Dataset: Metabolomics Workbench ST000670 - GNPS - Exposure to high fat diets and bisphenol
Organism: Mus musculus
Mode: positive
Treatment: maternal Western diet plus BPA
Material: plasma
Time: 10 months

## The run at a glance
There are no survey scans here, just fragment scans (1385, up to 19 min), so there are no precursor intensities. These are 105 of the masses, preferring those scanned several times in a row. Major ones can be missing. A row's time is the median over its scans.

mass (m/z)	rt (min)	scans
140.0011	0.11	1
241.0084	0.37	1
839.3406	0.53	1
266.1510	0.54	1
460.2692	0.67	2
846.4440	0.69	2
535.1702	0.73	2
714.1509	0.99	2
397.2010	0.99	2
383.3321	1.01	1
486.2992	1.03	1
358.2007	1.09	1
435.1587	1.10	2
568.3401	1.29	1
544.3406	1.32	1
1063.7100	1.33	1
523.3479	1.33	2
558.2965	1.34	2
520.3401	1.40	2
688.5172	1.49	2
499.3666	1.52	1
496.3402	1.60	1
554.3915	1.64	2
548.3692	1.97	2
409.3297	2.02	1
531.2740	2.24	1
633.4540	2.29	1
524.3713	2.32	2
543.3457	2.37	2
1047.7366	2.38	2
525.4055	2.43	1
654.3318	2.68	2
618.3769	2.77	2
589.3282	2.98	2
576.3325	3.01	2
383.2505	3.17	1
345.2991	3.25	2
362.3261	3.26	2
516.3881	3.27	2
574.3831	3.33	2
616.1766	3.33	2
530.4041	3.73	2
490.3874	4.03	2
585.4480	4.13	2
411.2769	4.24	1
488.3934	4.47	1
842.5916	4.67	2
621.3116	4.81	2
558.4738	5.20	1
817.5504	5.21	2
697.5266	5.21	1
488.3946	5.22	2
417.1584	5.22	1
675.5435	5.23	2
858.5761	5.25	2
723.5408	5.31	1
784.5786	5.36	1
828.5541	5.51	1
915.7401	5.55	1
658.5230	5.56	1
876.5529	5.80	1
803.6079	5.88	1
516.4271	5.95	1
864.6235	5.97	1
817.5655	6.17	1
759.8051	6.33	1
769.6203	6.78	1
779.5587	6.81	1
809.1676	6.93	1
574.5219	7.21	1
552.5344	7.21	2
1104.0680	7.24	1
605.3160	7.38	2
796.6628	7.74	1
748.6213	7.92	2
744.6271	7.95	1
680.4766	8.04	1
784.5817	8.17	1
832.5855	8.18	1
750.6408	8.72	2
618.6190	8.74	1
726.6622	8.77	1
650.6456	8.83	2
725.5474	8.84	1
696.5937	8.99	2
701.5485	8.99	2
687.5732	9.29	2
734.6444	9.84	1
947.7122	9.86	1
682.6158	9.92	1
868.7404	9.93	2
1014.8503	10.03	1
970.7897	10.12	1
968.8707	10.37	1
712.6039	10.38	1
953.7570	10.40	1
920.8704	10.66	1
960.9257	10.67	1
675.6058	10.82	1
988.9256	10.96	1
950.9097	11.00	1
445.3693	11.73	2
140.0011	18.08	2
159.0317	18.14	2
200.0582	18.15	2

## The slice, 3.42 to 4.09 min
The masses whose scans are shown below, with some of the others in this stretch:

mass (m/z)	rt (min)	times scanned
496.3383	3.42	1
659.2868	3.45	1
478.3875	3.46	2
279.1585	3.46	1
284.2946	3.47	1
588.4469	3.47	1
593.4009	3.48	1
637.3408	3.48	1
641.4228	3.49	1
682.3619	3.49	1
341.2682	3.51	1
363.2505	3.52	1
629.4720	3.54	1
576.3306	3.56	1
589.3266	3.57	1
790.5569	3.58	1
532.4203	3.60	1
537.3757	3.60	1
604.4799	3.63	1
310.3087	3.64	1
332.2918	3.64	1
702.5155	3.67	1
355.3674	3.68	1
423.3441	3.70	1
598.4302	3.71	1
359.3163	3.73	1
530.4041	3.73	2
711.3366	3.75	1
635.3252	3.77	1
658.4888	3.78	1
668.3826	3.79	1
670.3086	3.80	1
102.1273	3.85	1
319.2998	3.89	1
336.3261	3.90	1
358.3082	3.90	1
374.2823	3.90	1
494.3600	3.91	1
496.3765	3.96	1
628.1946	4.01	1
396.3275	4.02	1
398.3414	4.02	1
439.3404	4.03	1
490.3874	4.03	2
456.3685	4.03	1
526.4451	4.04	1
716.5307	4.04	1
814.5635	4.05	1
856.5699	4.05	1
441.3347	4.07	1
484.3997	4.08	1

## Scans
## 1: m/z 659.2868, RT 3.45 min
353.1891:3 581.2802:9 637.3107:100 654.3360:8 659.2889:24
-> Best ion formula, uncertain: C33H50NaO8P2+. Much of the strong signal is not assigned to this ion.

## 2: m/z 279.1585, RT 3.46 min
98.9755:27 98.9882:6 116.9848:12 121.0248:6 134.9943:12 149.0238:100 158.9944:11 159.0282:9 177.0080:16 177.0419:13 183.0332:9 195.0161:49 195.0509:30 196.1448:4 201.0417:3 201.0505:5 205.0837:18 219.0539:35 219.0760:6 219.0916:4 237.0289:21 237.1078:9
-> Ion C16H23O4+, likely [M+H]+ of C16H22O4; structure open. Much of the strong signal is not assigned to this ion.

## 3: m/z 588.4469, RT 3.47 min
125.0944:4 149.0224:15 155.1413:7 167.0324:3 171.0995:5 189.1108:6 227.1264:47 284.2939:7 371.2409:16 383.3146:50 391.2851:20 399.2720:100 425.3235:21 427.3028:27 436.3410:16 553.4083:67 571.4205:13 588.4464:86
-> Best ion formula, uncertain: C32H62NO8+.
Annotated peaks: 149.0224 = C8H5O3+; 189.1108 = C9H17O4+; 227.1264 = C12H19O4+; 284.2939 = C18H38NO+; 371.2409 = C20H35O6+; 383.3146 = C23H43O4+; 399.2720 = C22H39O6+; 425.3235 = C25H45O5+; 427.3028 = C24H43O6+; 553.4083 = C32H57O7+ (H2O + NH3 lost); 571.4205 = C32H59O8+ (NH3 lost); 588.4464 = C32H62NO8+ (precursor)

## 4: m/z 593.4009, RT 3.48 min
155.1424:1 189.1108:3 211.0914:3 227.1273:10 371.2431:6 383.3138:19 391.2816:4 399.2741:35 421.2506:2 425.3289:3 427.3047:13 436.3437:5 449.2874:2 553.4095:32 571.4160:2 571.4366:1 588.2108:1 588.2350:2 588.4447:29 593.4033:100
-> Best ion formula, uncertain: C32H58NaO8+.
Annotated peaks: 189.1108 = C9H17O4+; 425.3289 = C25H45O5+; 449.2874 = C24H42NaO6+; 593.4033 = C32H58NaO8+ (precursor)

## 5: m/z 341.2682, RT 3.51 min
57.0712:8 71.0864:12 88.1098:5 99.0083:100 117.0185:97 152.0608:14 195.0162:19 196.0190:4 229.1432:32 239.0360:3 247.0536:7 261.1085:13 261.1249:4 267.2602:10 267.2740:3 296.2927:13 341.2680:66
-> [M+H]+ of C20H36O4, probably Bis(2-ethylhexyl), CCCCC(CC)COC(=O)C=CC(=O)OCC(CC)CCCC.
Ranked candidates for C20H36O4 [M+H]+: Bis(2-ethylhexyl), CCCCC(CC)COC(=O)C=CC(=O)OCC(CC)CCCC (77%); none of these (23%)
Annotated peaks: 57.0712 = C4H9+ (*CCCC); 71.0864 = C5H11+; 99.0083 = C4H3O3+; 117.0185 = C4H5O4+; 229.1432 = C12H21O4+ (*OC(=O)C=CC(=O)OCC(CC)CCCC); 341.2680 = C20H37O4+ (precursor)

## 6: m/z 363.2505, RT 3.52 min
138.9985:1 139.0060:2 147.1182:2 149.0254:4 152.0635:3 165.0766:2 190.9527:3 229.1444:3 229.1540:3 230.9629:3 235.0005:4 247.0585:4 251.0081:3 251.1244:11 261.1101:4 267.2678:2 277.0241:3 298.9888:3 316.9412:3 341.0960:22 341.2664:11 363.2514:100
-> Comes out with scan 5, and together they fit one molecule, C20H36O4, as [M+H]+ there and [M+Na]+ here. So this ion is probably C20H36NaO4+.

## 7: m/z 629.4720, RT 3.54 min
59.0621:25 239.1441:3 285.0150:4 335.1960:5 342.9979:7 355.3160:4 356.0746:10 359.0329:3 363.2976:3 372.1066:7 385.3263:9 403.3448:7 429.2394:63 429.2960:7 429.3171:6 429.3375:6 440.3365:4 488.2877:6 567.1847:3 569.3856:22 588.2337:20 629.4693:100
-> Best ion formula, uncertain: C34H65N2O8+. Another ion of the same compound would help confirm this.

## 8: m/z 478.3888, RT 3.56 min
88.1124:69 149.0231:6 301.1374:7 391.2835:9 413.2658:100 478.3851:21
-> The ion is C29H52NO4+. This scan alone may not settle the call. Much of the strong signal is not assigned to this ion.

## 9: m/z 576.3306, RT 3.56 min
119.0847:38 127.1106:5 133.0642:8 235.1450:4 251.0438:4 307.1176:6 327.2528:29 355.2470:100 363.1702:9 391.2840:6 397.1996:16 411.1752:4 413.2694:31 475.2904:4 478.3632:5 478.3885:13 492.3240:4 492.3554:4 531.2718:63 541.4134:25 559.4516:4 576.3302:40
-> Mass differences fit C2H7N to 531.2718. Candidate ion formulas, none certain: C28H51NO9P+, score 0.29; C35H46NO6+, score 0.13. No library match.

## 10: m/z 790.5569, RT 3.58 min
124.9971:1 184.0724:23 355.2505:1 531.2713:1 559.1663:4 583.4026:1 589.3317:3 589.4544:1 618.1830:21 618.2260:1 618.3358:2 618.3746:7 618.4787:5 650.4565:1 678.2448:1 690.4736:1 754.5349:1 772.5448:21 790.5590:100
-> Best ion formula, uncertain: C42H81NO10P+. This scan alone may not settle the call.
Annotated peaks: 184.0724 = C5H15NO4P+; 618.3746 = C31H57NO9P+; 690.4736 = C36H69NO9P+; 754.5349 = C42H77NO8P+ (2 H2O lost); 772.5448 = C42H79NO9P+ (H2O lost); 790.5590 = C42H81NO10P+ (precursor)

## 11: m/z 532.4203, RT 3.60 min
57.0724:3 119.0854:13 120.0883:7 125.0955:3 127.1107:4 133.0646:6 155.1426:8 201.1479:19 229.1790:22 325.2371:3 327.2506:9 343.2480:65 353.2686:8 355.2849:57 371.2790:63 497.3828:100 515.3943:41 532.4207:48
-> Ion C29H58NO7+, likely [M+NH4]+ of C29H54O7; structure open.
Annotated peaks: 119.0854 = C9H11+; 127.1107 = C8H15O+; 133.0646 = C9H9O+; 155.1426 = C10H19O+; 201.1479 = C11H21O3+; 229.1790 = C13H25O3+; 327.2506 = C19H35O4+; 343.2480 = C19H35O5+; 355.2849 = C21H39O4+; 371.2790 = C21H39O5+; 497.3828 = C29H53O6+ (H2O + NH3 lost); 515.3943 = C29H55O7+ (NH3 lost); 532.4207 = C29H58NO7+ (precursor)

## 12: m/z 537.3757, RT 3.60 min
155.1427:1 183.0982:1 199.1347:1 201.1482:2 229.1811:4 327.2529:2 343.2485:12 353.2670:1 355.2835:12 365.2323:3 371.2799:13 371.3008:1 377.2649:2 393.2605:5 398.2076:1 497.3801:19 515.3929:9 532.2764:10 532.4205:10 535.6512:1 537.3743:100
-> Elutes with scan 11, and together they fit one molecule, C29H54O7, as [M+NH4]+ there and [M+Na]+ here. The ion is then C29H54NaO7+.
Annotated peaks: 155.1427 = C10H19O+; 183.0982 = C8H16NaO3+; 201.1482 = C11H21O3+; 229.1811 = C13H25O3+; 365.2323 = C19H34NaO5+; 377.2649 = C21H38NaO4+; 393.2605 = C21H38NaO5+; 537.3743 = C29H54NaO7+ (precursor)

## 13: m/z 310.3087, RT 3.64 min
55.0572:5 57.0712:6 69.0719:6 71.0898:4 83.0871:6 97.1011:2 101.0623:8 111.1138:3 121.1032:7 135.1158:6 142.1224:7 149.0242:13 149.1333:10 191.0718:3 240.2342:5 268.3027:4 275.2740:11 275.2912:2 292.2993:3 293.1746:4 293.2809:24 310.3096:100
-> Best ion formula, uncertain: C20H40NO+.

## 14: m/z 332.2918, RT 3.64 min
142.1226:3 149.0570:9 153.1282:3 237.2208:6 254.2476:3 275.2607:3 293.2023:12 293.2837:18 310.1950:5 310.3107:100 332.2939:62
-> Best ion formula, uncertain: C20H39NNaO+. Much of the strong signal is not assigned to this ion.

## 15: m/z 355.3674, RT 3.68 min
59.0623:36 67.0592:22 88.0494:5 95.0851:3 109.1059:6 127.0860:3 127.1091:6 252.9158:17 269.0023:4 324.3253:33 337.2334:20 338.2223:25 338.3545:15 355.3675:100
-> Best ion formula, uncertain: C22H47N2O+. This scan alone may not settle the call.

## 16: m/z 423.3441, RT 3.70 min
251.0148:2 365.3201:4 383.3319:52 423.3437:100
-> Best ion formula, uncertain: C24H48NaO4+. This scan alone may not settle the call.

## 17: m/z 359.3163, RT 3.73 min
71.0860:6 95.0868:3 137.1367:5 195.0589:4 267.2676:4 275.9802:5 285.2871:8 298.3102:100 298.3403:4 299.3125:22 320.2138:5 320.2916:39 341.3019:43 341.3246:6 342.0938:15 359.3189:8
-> Best ion formula, uncertain: C21H43O4+. This scan alone may not settle the call.

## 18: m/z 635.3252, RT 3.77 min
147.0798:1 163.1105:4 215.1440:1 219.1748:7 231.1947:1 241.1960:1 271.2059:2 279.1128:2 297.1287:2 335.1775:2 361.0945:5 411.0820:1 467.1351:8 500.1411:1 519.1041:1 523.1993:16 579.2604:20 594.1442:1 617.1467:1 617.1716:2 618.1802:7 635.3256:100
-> Mass differences fit C4H8 to 579.2604. Candidate ion formulas, none certain: C37H47O9+, score 0.10. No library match.

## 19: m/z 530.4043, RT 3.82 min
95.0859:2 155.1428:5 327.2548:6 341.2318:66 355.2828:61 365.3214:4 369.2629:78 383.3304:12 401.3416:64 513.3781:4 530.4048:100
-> Candidate ion formulas, none certain: C29H56NO7+, score 0.71. Assuming C29H56NO7+: assigned ions: 513.3781 C29H53O7+, 401.3416 C27H45O2+, 383.3304 C27H43O+, 369.2629 C21H37O5+, 365.3214 C27H41+, 355.2828 C21H39O4+, 341.2318 C19H33O5+, 327.2548 C19H35O4+, 155.1428 C10H19O+. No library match.

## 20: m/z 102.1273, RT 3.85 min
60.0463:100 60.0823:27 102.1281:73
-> Best ion formula, uncertain: C6H16N+. Much of the strong signal is not assigned to this ion.

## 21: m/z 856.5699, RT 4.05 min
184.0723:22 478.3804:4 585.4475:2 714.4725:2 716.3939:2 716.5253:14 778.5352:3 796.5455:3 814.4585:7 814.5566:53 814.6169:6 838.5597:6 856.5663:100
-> Best ion formula, uncertain: C46H83NO11P+. This scan alone may not settle the call.
Annotated peaks: 184.0723 = C5H15NO4P+; 778.5352 = C44H77NO8P+ (C2H6O3 lost); 796.5455 = C44H79NO9P+ (C2H4O2 lost); 814.5566 = C44H81NO10P+ (C2H2O lost); 838.5597 = C46H81NO10P+ (H2O lost); 856.5663 = C46H83NO11P+ (precursor)

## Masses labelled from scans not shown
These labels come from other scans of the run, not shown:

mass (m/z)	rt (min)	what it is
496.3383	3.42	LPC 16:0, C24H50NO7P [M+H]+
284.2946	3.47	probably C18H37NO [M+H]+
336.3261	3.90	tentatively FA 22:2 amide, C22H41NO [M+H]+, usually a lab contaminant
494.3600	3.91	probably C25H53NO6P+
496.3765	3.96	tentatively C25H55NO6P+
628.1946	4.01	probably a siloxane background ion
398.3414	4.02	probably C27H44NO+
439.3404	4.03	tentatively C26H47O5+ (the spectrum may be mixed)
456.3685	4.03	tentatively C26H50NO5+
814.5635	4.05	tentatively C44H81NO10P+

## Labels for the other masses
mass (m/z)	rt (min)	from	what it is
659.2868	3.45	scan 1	tentatively C33H50NaO8P2+ (the spectrum may be mixed)
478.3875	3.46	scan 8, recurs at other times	probably C29H52NO4+ (the spectrum may be mixed) (perhaps background, or a peak's tail)
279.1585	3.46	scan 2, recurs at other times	probably C16H22O4 [M+H]+ (the spectrum may be mixed) (perhaps background, or a peak's tail)
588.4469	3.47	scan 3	tentatively C32H62NO8+
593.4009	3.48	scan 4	tentatively C32H58NaO8+
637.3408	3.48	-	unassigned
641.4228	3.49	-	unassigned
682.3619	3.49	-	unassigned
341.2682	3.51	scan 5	likely Bis(2-ethylhexyl), C20H36O4 [M+H]+, usually a lab contaminant
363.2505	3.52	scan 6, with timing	probably [M+Na]+ of the molecule that gives 341.2682 (likely Bis(2-ethylhexyl)), usually a lab contaminant
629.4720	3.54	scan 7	tentatively C34H65N2O8+
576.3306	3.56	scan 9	unassigned
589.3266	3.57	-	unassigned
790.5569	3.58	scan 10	tentatively C42H81NO10P+
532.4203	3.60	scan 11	probably C29H54O7 [M+NH4]+
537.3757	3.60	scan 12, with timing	probably [M+Na]+ of the molecule that gives 532.4203 (C29H54O7)
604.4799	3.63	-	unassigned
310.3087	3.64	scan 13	tentatively C20H40NO+
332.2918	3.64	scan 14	tentatively C20H39NNaO+ (the spectrum may be mixed)
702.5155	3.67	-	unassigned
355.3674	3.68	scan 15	tentatively C22H47N2O+
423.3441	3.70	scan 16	tentatively C24H48NaO4+
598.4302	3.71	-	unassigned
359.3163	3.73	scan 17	tentatively C21H43O4+
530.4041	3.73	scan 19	unassigned
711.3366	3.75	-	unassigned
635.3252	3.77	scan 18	unassigned
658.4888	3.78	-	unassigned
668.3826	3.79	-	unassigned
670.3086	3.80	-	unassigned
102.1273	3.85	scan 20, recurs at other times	tentatively C6H16N+ (the spectrum may be mixed) (perhaps background, or a peak's tail)
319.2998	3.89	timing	probably [M+H-NH3]+ of the molecule that gives 336.3261 (tentatively FA 22:2 amide), usually a lab contaminant
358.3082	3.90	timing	probably [M+Na]+ of the molecule that gives 336.3261 (tentatively FA 22:2 amide), usually a lab contaminant
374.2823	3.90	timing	probably [M+K]+ of the molecule that gives 336.3261 (tentatively FA 22:2 amide), usually a lab contaminant
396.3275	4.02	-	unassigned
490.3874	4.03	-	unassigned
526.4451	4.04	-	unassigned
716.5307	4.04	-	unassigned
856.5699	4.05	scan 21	tentatively C46H83NO11P+
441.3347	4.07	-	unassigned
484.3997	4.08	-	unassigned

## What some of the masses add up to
- At 3.51 min, 2 masses probably come from one molecule, likely Bis(2-ethylhexyl) (C20H36O4), usually a lab contaminant: 341.2682 [M+H]+ and 363.2505 [M+Na]+.
- At 3.60 min, 2 masses probably come from one molecule, C29H54O7: 532.4203 [M+NH4]+ and 537.3757 [M+Na]+.
- At 3.90 min, 4 masses probably come from one molecule, tentatively FA 22:2 amide (C22H41NO), usually a lab contaminant: 336.3261 [M+H]+, 358.3082 [M+Na]+, 374.2823 [M+K]+ and 319.2998 [M+H-NH3]+.